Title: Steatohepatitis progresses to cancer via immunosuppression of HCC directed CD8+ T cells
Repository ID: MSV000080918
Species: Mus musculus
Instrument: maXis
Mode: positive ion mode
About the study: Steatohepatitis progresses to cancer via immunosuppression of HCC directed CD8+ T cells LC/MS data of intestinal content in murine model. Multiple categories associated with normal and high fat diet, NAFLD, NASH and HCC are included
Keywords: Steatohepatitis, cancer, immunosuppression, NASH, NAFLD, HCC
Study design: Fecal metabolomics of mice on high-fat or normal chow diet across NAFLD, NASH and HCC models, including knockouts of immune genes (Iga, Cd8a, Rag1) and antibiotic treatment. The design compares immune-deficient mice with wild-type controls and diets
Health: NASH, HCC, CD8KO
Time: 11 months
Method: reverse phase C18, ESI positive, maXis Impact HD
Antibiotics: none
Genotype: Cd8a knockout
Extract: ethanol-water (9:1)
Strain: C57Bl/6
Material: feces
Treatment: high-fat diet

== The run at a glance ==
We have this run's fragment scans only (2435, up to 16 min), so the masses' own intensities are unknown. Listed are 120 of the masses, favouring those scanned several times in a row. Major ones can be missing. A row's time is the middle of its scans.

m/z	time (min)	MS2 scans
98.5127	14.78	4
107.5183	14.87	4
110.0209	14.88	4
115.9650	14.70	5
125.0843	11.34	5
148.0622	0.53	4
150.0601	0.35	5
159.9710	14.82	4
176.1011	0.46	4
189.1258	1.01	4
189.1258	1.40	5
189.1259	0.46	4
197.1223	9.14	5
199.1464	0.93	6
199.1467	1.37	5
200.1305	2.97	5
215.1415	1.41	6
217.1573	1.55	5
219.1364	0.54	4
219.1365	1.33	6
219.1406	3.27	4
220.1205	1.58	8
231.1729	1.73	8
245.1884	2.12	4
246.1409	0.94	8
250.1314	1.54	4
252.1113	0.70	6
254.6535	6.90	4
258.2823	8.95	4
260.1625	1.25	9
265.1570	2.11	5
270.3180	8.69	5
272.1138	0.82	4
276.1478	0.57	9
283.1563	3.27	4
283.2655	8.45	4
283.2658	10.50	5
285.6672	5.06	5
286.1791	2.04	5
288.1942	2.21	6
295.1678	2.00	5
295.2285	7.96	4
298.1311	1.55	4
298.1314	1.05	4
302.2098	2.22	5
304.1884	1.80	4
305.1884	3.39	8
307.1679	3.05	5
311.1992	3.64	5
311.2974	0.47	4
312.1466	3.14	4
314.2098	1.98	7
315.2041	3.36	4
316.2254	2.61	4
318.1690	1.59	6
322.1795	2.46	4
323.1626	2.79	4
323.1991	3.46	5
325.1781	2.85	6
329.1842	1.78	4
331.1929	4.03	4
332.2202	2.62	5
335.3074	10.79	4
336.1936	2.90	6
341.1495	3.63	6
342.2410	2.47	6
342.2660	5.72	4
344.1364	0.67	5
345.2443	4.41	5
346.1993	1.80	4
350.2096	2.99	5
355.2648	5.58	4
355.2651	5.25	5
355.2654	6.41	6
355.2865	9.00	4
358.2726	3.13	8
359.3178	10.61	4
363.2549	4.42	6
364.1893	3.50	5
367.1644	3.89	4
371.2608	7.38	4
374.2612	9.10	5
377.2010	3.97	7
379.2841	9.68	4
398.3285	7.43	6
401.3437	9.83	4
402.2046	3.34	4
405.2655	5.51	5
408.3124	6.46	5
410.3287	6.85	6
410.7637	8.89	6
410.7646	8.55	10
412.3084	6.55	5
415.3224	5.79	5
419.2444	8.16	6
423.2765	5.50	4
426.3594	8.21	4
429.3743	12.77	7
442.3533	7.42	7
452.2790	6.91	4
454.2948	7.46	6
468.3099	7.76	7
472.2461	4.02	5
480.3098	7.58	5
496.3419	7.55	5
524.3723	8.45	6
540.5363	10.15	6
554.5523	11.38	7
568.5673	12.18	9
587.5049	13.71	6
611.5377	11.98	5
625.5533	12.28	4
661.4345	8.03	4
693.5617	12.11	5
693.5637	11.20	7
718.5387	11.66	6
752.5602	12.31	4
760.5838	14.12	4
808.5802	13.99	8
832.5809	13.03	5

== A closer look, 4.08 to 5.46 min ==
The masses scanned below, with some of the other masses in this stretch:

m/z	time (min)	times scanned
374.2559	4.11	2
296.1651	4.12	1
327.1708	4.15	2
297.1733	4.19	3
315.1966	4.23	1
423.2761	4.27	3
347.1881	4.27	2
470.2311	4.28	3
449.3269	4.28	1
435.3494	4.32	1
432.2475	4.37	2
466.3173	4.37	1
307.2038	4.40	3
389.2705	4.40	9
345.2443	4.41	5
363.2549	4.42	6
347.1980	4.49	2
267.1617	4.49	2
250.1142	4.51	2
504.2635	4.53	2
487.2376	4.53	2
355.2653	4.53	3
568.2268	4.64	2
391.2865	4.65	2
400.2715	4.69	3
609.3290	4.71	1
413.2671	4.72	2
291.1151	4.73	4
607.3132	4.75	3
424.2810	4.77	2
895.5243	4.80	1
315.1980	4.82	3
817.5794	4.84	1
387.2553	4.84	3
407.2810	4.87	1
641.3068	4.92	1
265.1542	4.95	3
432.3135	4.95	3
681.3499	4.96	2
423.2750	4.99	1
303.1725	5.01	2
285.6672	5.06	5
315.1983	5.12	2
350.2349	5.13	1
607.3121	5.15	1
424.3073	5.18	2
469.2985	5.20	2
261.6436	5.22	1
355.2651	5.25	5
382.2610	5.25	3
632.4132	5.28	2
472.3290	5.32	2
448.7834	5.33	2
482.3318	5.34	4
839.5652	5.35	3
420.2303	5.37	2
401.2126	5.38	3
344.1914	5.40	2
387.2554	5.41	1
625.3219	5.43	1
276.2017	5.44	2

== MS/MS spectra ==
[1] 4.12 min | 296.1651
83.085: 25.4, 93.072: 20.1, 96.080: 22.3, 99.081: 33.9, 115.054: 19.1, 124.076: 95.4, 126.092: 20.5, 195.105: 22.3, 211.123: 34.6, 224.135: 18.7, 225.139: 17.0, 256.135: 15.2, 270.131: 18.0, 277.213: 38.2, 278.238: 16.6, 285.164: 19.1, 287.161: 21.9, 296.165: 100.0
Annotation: Best ion formula, uncertain: C19H22NO2+.

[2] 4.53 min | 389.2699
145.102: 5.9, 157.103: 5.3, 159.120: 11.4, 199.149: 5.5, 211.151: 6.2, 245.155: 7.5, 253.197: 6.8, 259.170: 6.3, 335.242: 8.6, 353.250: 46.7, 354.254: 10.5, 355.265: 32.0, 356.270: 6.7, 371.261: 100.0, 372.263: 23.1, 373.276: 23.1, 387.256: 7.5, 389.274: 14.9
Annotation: Ion formula C24H37O4+; adduct and structure open. Estimated probability 1.00. Class: Steroids and steroid derivatives. Possibly formed in the source.
Annotated peaks: 145.102 C11H13+; 157.103 C12H13+; 159.120 C12H15+; 199.149 C15H19+; 211.151 C16H19+; 245.155 C16H21O2+; 253.197 C19H25+; 259.170 C17H23O2+; 335.242 C24H31O+ (3 H2O lost); 353.250 C24H33O2+ (2 H2O lost); 371.261 C24H35O3+ (H2O lost); 389.274 C24H37O4+ precursor

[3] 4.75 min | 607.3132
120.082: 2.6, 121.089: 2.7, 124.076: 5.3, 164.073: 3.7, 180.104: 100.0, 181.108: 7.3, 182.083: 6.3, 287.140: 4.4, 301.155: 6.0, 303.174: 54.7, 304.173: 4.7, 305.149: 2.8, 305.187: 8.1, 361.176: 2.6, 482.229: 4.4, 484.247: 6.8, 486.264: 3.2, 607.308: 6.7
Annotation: Ion C33H43N4O7+, likely [M+H]+ of C33H42N4O7; structure open. Estimated probability 0.87. Class: Tetrapyrroles and derivatives.
Annotated peaks: 124.076 C7H10NO+; 180.104 C10H14NO2+; 182.083 C9H12NO3+; 304.173 C21H22NO+; 482.229 C26H32N3O6+

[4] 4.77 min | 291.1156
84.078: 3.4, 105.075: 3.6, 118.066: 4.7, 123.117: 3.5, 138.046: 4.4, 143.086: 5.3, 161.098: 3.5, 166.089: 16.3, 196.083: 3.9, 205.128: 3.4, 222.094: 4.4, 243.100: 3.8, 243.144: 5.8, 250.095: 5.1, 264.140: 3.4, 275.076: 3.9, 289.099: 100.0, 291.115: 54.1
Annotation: Best ion formula, uncertain: C18H15N2O2+. This scan alone may not settle the call.

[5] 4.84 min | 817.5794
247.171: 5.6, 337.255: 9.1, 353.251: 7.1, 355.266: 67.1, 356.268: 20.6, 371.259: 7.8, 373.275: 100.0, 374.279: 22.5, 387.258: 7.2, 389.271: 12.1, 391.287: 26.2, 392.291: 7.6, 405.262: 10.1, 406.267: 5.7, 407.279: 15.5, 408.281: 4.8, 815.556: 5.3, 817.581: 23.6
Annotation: Ion formula C48H81O10+; adduct and structure open. Estimated probability 1.00.
Annotated peaks: 247.171 C16H23O2+; 337.255 C24H33O+; 353.251 C24H33O2+; 355.266 C24H35O2+; 371.259 C24H35O3+; 373.275 C24H37O3+; 387.258 C24H35O4+; 389.271 C24H37O4+; 391.287 C24H39O4+; 817.581 C48H81O10+ precursor

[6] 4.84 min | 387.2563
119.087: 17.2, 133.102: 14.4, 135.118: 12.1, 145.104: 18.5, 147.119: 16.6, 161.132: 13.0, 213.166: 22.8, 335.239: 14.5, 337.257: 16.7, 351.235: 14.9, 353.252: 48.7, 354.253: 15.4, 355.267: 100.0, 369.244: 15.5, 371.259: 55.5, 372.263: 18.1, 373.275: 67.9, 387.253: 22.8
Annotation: Ion formula C24H35O4+; adduct and structure open. Possibly formed in the source.

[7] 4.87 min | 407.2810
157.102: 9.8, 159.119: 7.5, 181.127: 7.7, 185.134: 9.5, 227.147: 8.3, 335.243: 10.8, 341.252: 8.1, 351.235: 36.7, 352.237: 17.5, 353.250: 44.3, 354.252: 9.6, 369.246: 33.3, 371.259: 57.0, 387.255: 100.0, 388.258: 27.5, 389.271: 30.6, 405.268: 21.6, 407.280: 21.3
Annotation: Ion C24H39O5+, likely [M+H]+ of C24H38O5; structure open.

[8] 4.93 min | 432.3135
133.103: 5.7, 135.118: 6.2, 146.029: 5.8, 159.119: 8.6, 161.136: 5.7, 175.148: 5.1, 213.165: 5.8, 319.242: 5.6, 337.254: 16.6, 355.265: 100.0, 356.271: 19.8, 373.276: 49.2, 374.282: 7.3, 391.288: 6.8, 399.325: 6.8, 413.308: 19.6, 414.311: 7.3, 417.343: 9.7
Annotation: Best ion formula, uncertain: C26H42NO4+. This scan alone may not settle the call. Estimated probability 0.67.
Annotated peaks: 133.103 C10H13+; 135.118 C10H15+; 159.119 C12H15+; 161.136 C12H17+; 175.148 C13H19+; 213.165 C16H21+; 319.242 C24H31+; 337.254 C24H33O+; 355.265 C24H35O2+ (C2H7NO2 lost); 373.276 C24H37O3+ (C2H5NO lost); 391.288 C24H39O4+ (C2H3N lost)

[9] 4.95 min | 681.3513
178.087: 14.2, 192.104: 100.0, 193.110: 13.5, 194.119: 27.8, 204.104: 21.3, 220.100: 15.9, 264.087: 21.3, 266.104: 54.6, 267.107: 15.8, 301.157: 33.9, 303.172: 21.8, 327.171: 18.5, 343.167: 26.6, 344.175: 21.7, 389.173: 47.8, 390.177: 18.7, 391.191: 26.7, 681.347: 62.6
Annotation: Best ion formula, uncertain: C36H49N4O9+. Estimated probability 0.57.
Annotated peaks: 178.087 C10H12NO2+; 192.104 C11H14NO2+; 194.119 C11H16NO2+; 204.104 C12H14NO2+; 220.100 C12H14NO3+; 266.104 C13H16NO5+; 681.347 C36H49N4O9+ precursor

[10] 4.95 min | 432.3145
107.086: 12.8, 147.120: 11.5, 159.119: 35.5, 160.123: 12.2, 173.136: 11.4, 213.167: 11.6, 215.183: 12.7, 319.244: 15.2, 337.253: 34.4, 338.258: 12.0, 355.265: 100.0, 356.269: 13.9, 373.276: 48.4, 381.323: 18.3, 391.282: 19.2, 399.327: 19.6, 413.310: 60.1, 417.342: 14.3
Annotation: Best ion formula, uncertain: C26H42NO4+. This scan alone may not settle the call. Estimated probability 0.78.
Annotated peaks: 107.086 C8H11+; 147.120 C11H15+; 159.119 C12H15+; 213.167 C16H21+; 215.183 C16H23+; 319.244 C24H31+; 337.253 C24H33O+; 355.265 C24H35O2+ (C2H7NO2 lost); 373.276 C24H37O3+ (C2H5NO lost)

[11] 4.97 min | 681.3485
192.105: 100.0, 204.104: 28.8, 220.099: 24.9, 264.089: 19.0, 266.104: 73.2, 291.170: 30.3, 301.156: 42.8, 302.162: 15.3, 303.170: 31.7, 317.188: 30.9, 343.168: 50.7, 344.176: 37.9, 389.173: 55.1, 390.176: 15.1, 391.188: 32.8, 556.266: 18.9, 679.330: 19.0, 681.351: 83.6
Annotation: Best ion formula, uncertain: C36H49N4O9+. Estimated probability 0.57.
Annotated peaks: 192.105 C11H14NO2+; 204.104 C12H14NO2+; 220.099 C12H14NO3+; 264.089 C13H14NO5+; 302.162 C14H24NO6+; 556.266 C29H38N3O8+; 681.351 C36H49N4O9+ precursor

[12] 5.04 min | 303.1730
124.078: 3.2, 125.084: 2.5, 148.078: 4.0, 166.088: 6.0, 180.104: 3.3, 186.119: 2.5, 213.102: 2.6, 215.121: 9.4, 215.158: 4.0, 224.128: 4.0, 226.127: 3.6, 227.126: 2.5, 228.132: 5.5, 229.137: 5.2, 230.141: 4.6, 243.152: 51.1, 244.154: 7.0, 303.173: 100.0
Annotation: Best ion formula, uncertain: C17H23N2O3+. This scan alone may not settle the call. Estimated probability 0.59.
Annotated peaks: 124.078 C7H10NO+; 148.078 C9H10NO+; 166.088 C9H12NO2+; 180.104 C10H14NO2+; 213.102 C13H13N2O+ (C4H10O2 lost); 215.121 C13H15N2O+ (C4H8O2 lost); 215.158 C14H19N2+ (C3H4O3 lost); 224.128 C12H18NO3+ (C5H5N lost); 226.127 C15H16NO+ (C2H7NO2 lost); 229.137 C14H17N2O+ (C3H6O2 lost); 243.152 C15H19N2O+ (C2H4O2 lost); 303.173 C17H23N2O3+ precursor

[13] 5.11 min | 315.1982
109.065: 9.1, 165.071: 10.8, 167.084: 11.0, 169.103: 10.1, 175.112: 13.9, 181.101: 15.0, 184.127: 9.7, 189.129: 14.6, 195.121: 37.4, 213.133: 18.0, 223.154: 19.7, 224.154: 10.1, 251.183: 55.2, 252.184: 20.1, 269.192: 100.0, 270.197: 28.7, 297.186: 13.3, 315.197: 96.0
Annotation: Best ion formula, uncertain: C20H27O3+. Estimated probability 0.83.
Annotated peaks: 109.065 C7H9O+; 165.071 C13H9+; 169.103 C13H13+; 175.112 C12H15O+; 181.101 C14H13+; 189.129 C13H17O+; 251.183 C19H23+ (CH2O2 + H2O lost); 269.192 C19H25O+ (CH2O2 lost); 297.186 C20H25O2+ (H2O lost); 315.197 C20H27O3+ precursor
Candidates for C20H28O4 [M+H-H2O]+, with the chance of each: CC(C)(O)c1ccc2c(c1)C(O)CC1C(C)(C(=O)O)CCCC21C, p=0.14; none of these, p=0.86

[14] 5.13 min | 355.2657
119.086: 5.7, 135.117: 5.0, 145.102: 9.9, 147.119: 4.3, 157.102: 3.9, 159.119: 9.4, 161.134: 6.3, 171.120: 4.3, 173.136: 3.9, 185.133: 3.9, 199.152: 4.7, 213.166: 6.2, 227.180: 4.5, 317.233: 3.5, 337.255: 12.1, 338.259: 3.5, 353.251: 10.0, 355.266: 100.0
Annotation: Best ion formula, uncertain: C24H35O2+. Estimated probability 0.80.
Annotated peaks: 119.086 C9H11+; 135.117 C10H15+; 145.102 C11H13+; 147.119 C11H15+; 157.102 C12H13+; 159.119 C12H15+; 161.134 C12H17+; 171.120 C13H15+; 185.133 C14H17+; 213.166 C16H21+; 227.180 C17H23+; 337.255 C24H33O+ (H2O lost); 355.266 C24H35O2+ precursor

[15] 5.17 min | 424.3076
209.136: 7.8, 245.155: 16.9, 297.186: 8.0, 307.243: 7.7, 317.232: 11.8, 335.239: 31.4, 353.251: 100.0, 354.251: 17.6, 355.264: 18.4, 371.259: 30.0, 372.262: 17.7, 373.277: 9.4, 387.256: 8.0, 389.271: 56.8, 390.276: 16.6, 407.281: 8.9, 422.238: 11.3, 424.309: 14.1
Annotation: Likely 3-alpha-7-beta-12-keto, CC(CCC(=O)O)C1CCC2C3C(O)CC4CC(O)CCC4(C)C3CC(=O)C12C or a close isomer (C24H38O5, [M+NH4]+). Estimated probability 0.86. Class: Steroids and steroid derivatives.
Annotated peaks: 209.136 C16H17+; 307.243 C23H31+; 317.232 C17H33O5+; 335.239 C24H31O+; 353.251 C24H33O2+; 371.259 C24H35O3+ (2 H2O + NH3 lost); 389.271 C24H37O4+ (H2O + NH3 lost); 407.281 C24H39O5+ (NH3 lost); 424.309 C24H42NO5+ precursor
Candidates for C24H38O5 [M+NH4]+, with the chance of each: 3-alpha-7-beta-12-keto, CC(CCC(=O)O)C1CCC2C3C(O)CC4CC(O)CCC4(C)C3CC(=O)C12C, p=0.47; 3alpha,12beta-Dihydroxy-11-oxo-5beta-cholan-24-oic Acid, CC(CCC(=O)O)C1CCC2C3CCC4CC(O)CCC4(C)C3C(=O)C(O)C12C, p=0.03; none of these, p=0.50

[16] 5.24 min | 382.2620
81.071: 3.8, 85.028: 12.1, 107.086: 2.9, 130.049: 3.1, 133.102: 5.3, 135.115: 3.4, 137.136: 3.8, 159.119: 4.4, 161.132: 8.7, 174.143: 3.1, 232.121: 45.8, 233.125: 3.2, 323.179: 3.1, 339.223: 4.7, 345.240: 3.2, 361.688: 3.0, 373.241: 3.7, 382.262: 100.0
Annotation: Best ion formula, uncertain: C21H36NO5+. This scan alone may not settle the call. Estimated probability 0.81.
Annotated peaks: 81.071 C6H9+; 85.028 C4H5O2+; 107.086 C8H11+; 133.102 C10H13+; 159.119 C12H15+; 161.132 C12H17+; 232.121 C10H18NO5+; 339.223 C19H31O5+ (C2H5N lost); 382.262 C21H36NO5+ precursor

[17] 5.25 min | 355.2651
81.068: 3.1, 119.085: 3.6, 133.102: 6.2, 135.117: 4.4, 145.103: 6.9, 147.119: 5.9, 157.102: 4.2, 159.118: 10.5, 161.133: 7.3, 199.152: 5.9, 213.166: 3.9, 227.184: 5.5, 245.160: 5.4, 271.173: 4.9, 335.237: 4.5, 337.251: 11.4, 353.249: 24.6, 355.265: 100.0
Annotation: Ion formula C24H35O2+; adduct and structure open. This scan alone may not settle the call. Estimated probability 0.97.
Annotated peaks: 119.085 C9H11+; 133.102 C10H13+; 135.117 C10H15+; 145.103 C11H13+; 147.119 C11H15+; 157.102 C12H13+; 159.118 C12H15+; 161.133 C12H17+; 199.152 C15H19+; 213.166 C16H21+; 227.184 C17H23+; 271.173 C18H23O2+ (C6H12 lost); 355.265 C24H35O2+ precursor
Candidates for C24H38O4 [M+H-2H2O]+, with the chance of each: Apocholic acid, CC(CCC(=O)O)C1CCC2=C3CCC4CC(O)CCC4(C)C3CC(O)C21C, p=0.19; 7alpha-hydroxy-3-oxo-5beta-cholan-24-oate, CC(CCC(=O)O)C1CCC2C3C(O)CC4CC(=O)CCC4(C)C3CCC12C, p=0.14; CC(CCC(=O)O)C1CCC2C3C(O)CC4CCC=CC4(C)C3CC(O)C12C, p=0.10; CC(CCC(=O)O)C1CCC2C3CC(=O)C4CC(O)CCC4(C)C3CCC12C, p=0.07; none of these, p=0.50

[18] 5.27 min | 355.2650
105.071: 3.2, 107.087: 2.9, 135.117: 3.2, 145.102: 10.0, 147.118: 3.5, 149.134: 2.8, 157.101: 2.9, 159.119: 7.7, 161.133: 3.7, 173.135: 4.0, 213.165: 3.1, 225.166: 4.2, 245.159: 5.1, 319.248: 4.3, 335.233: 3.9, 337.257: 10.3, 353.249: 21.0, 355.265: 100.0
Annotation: Best ion formula, uncertain: C24H35O2+. Estimated probability 0.82. Class: Steroids and steroid derivatives.
Annotated peaks: 105.071 C8H9+; 107.087 C8H11+; 135.117 C10H15+; 145.102 C11H13+; 147.118 C11H15+; 149.134 C11H17+; 157.101 C12H13+; 159.119 C12H15+; 161.133 C12H17+; 173.135 C13H17+; 213.165 C16H21+; 225.166 C17H21+; 319.248 C24H31+ (2 H2O lost); 337.257 C24H33O+ (H2O lost); 355.265 C24H35O2+ precursor

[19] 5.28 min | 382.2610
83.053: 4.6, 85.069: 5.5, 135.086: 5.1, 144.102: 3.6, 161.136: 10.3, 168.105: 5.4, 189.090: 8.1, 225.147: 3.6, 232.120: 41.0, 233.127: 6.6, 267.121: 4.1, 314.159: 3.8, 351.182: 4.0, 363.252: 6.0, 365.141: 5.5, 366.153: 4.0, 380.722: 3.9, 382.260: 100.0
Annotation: Best ion formula, uncertain: C21H36NO5+. This scan alone may not settle the call. Estimated probability 0.81.
Annotated peaks: 144.102 C7H14NO2+; 161.136 C12H17+; 168.105 C9H14NO2+; 189.090 C12H13O2+; 232.120 C10H18NO5+; 382.260 C21H36NO5+ precursor

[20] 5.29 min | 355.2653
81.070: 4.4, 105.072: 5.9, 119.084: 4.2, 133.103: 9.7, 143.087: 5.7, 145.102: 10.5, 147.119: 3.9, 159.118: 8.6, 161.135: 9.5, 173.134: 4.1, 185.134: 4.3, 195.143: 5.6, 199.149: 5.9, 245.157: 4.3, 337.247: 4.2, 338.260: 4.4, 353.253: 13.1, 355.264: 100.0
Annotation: Ion formula C24H35O2+; adduct and structure open. This scan alone may not settle the call. Estimated probability 0.93.
Annotated peaks: 81.070 C6H9+; 105.072 C8H9+; 133.103 C10H13+; 143.087 C11H11+; 145.102 C11H13+; 147.119 C11H15+; 159.118 C12H15+; 161.135 C12H17+; 173.134 C13H17+; 185.134 C14H17+; 199.149 C15H19+; 245.157 C16H21O2+; 355.264 C24H35O2+ precursor

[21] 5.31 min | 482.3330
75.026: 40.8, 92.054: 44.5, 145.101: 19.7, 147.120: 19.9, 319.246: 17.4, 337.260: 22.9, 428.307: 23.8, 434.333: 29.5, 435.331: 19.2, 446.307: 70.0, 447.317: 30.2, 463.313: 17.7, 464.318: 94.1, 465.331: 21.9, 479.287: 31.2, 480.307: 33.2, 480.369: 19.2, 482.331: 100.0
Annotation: Ion formula C27H48NO4S+; adduct and structure open. Estimated probability 0.91. Class: Steroids and steroid derivatives. This scan alone may not settle the call.
Annotated peaks: 75.026 C3H7S+; 92.054 C3H10NS+; 145.101 C11H13+; 147.120 C8H19S+; 337.260 C21H37OS+; 446.307 C27H44NO2S+ (2 H2O lost); 482.331 C27H48NO4S+ precursor

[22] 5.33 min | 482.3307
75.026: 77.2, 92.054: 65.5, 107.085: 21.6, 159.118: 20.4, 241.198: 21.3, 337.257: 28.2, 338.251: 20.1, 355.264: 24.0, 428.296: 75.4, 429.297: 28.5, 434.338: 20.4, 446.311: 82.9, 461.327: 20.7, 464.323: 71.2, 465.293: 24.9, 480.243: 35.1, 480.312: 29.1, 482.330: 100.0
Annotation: [M+H]+ of C27H47NO4S; a weak lead is CSCCNC(=O)CCC(C)C1CCC2C3C(O)CC4CC(O)CCC4(C)C3CC(O)C12C or something close to it. Estimated probability 0.51. Class: Steroids and steroid derivatives. This scan alone may not settle the call.
Annotated peaks: 75.026 C3H7S+; 92.054 C3H10NS+; 107.085 C8H11+; 159.118 C12H15+; 338.251 C20H36NOS+; 355.264 C24H35O2+; 446.311 C27H44NO2S+ (2 H2O lost); 464.323 C27H46NO3S+ (H2O lost); 482.330 C27H48NO4S+ precursor
Candidates for C27H47NO4S [M+H]+, with the chance of each: CSCCNC(=O)CCC(C)C1CCC2C3C(O)CC4CC(O)CCC4(C)C3CC(O)C12C, p=0.33; CSCCNC(=O)CCC(C)C1CCC2C3C(O)C(O)C4CC(O)CCC4(C)C3CCC12C, p=0.10; none of these, p=0.57

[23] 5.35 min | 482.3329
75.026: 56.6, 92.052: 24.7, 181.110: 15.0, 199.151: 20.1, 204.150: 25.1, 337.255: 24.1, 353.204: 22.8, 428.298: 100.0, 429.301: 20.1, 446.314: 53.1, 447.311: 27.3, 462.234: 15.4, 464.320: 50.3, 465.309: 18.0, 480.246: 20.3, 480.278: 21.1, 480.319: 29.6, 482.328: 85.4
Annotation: [M+H]+ of C27H47NO4S; a weak lead is CSCCNC(=O)CCC(C)C1CCC2C3C(O)CC4CC(O)CCC4(C)C3CC(O)C12C or something close to it. Estimated probability 0.51. Class: Steroids and steroid derivatives. This scan alone may not settle the call.
Annotated peaks: 75.026 C3H7S+; 199.151 C15H19+; 446.314 C27H44NO2S+ (2 H2O lost); 464.320 C27H46NO3S+ (H2O lost); 465.309 C27H45O4S+ (NH3 lost); 482.328 C27H48NO4S+ precursor
Candidates for C27H47NO4S [M+H]+, with the chance of each: CSCCNC(=O)CCC(C)C1CCC2C3C(O)CC4CC(O)CCC4(C)C3CC(O)C12C, p=0.33; CSCCNC(=O)CCC(C)C1CCC2C3C(O)C(O)C4CC(O)CCC4(C)C3CCC12C, p=0.10; none of these, p=0.57

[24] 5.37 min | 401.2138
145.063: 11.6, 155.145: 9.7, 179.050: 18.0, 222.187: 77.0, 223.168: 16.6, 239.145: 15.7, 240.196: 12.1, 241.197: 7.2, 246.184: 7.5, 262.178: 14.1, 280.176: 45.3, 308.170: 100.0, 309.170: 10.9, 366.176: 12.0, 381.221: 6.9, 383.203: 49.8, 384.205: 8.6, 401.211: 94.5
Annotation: Ion C19H33N2O5S+, likely [M+H]+ of C19H32N2O5S; structure open. Estimated probability 0.79.
Annotated peaks: 145.063 C5H9N2O3+; 155.145 C10H19O+; 222.187 C14H24NO+; 223.168 C9H23N2O4+; 240.196 C14H26NO2+; 241.197 C18H25+; 280.176 C16H26NOS+; 308.170 C17H26NO2S+ (C2H7NO3 lost); 309.170 C17H25O5+ (C2H8N2S lost); 366.176 C19H28NO4S+ (H2O + NH3 lost); 383.203 C19H31N2O4S+ (H2O lost); 401.211 C19H33N2O5S+ precursor

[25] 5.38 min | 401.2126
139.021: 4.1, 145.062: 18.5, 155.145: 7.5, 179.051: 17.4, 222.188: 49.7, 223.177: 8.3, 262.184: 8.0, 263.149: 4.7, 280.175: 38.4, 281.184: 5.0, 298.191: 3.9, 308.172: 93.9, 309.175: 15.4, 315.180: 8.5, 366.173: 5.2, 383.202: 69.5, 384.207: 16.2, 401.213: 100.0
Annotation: Ion C19H33N2O5S+, likely [M+H]+ of C19H32N2O5S; structure open. Estimated probability 0.79.
Annotated peaks: 139.021 C7H7OS+; 145.062 C5H9N2O3+; 155.145 C10H19O+; 222.188 C14H24NO+; 263.149 C16H23OS+; 280.175 C16H26NOS+; 308.172 C17H26NO2S+ (C2H7NO3 lost); 315.180 C15H27N2O3S+ (C4H6O2 lost); 366.173 C19H28NO4S+ (H2O + NH3 lost); 383.202 C19H31N2O4S+ (H2O lost); 401.213 C19H33N2O5S+ precursor

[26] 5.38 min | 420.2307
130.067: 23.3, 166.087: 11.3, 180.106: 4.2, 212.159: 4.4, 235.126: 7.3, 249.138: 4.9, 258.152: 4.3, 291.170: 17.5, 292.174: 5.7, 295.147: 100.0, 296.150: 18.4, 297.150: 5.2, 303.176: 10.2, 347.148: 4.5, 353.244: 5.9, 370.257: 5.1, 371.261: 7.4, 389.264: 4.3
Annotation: Best ion formula, uncertain: C25H30N3O3+. Estimated probability 0.82.
Annotated peaks: 130.067 C9H8N+; 166.087 C9H12NO2+; 235.126 C16H15N2+; 258.152 C16H20NO2+; 291.170 C16H23N2O3+; 295.147 C18H19N2O2+

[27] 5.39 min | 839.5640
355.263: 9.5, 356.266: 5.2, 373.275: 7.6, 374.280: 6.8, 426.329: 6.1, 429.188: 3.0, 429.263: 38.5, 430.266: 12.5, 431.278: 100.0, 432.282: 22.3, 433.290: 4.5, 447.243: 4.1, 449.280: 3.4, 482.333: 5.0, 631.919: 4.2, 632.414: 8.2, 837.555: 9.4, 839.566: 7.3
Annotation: Ion formula C48H80NaO10+; adduct and structure open. Estimated probability 1.00. Class: Steroids and steroid derivatives.

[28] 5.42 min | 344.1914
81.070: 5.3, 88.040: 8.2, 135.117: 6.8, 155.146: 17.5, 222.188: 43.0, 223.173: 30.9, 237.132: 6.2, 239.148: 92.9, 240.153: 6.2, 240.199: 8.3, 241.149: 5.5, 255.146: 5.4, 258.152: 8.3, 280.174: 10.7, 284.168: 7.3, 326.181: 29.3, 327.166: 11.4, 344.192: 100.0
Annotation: Ion C17H30NO4S+, likely [M+H]+ of C17H29NO4S; structure open. Estimated probability 0.80.
Annotated peaks: 81.070 C6H9+; 88.040 C3H6NO2+; 135.117 C10H15+; 155.146 C10H19O+; 222.188 C14H24NO+; 223.173 C14H23O2+; 237.132 C14H21OS+; 239.148 C14H23OS+; 240.199 C14H26NO2+; 255.146 C14H23O2S+ (C3H7NO2 lost); 280.174 C16H26NOS+ (CH2O2 + H2O lost); 284.168 C15H26NO2S+ (C2H4O2 lost); 326.181 C17H28NO3S+ (H2O lost); 327.166 C17H27O4S+ (NH3 lost); 344.192 C17H30NO4S+ precursor

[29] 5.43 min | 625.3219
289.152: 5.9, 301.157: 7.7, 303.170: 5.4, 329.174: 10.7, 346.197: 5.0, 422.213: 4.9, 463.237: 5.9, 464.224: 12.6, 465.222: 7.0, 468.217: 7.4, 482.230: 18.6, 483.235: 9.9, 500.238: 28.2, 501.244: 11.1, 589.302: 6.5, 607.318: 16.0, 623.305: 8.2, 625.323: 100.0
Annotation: Best ion formula, uncertain: C33H45N4O8+. Estimated probability 0.59.
Annotated peaks: 289.152 C11H21N4O5+; 422.213 C24H28N3O4+; 482.230 C26H32N3O6+; 483.235 C30H31N2O4+; 500.238 C26H34N3O7+; 589.302 C33H41N4O6+ (2 H2O lost); 607.318 C33H43N4O7+ (H2O lost); 625.323 C33H45N4O8+ precursor

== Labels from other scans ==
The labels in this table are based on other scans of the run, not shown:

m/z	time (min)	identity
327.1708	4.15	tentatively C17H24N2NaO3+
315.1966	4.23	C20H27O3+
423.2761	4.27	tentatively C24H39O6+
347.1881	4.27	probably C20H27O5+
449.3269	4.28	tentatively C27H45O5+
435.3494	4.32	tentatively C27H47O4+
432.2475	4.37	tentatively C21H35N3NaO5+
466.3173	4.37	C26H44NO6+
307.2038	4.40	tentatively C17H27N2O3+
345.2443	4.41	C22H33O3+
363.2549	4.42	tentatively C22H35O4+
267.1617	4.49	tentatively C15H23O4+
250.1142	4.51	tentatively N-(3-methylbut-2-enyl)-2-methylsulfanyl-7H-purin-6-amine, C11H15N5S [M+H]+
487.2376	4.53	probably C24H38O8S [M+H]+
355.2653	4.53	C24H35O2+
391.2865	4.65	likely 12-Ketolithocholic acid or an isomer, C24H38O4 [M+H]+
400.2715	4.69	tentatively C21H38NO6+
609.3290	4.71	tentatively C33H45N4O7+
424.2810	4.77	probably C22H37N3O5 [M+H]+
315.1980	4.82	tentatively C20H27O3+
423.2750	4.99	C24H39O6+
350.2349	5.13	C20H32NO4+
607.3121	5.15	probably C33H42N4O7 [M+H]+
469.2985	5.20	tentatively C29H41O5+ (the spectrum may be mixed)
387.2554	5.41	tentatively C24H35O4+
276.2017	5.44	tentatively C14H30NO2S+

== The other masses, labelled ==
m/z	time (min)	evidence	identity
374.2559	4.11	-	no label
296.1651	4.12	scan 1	tentatively C19H22NO2+
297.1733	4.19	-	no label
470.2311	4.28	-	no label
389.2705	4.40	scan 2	C24H37O4+
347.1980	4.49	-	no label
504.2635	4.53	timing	probably [M+NH4]+ of the molecule that gives 487.2376 (C24H38O8S)
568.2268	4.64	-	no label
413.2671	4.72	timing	probably [M+Na]+ of the molecule that gives 391.2865 (likely 12-Ketolithocholic acid or an isomer)
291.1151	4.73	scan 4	tentatively C18H15N2O2+
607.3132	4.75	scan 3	probably C33H42N4O7 [M+H]+
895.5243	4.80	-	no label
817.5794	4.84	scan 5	C48H81O10+
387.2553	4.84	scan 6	probably C24H35O4+
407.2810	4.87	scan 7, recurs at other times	probably C24H38O5 [M+H]+ (perhaps background, or a peak's tail)
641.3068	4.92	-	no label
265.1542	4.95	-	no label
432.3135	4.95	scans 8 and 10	tentatively C26H42NO4+
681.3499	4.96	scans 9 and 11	tentatively C36H49N4O9+
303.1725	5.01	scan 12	tentatively C17H23N2O3+
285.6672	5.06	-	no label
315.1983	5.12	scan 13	tentatively C20H27O3+
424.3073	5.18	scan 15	likely 3-alpha-7-beta-12-keto or an isomer, C24H38O5 [M+NH4]+
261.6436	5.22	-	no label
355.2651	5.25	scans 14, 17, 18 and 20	tentatively C24H35O2+
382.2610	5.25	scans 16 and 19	tentatively C21H36NO5+
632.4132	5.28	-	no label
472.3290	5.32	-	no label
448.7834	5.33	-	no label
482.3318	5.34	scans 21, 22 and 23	tentatively CSCCNC(=O)CCC(C)C1CCC2C3C(O)CC4CC(O)CCC4(C)C3CC(O)C12C or an isomer, C27H47NO4S [M+H]+
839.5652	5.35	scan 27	C48H80NaO10+
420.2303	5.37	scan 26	tentatively C25H30N3O3+
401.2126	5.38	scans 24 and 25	probably C19H32N2O5S [M+H]+
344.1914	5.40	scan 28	probably C17H29NO4S [M+H]+
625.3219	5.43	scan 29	tentatively C33H45N4O8+

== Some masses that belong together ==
- At 4.53 min, 2 masses probably come from one molecule, C24H38O8S: 487.2376 [M+H]+ and 504.2635 [M+NH4]+.
- At 4.65 min, 2 masses probably come from one molecule, likely 12-Ketolithocholic acid or an isomer (C24H38O4): 391.2865 [M+H]+ and 413.2671 [M+Na]+.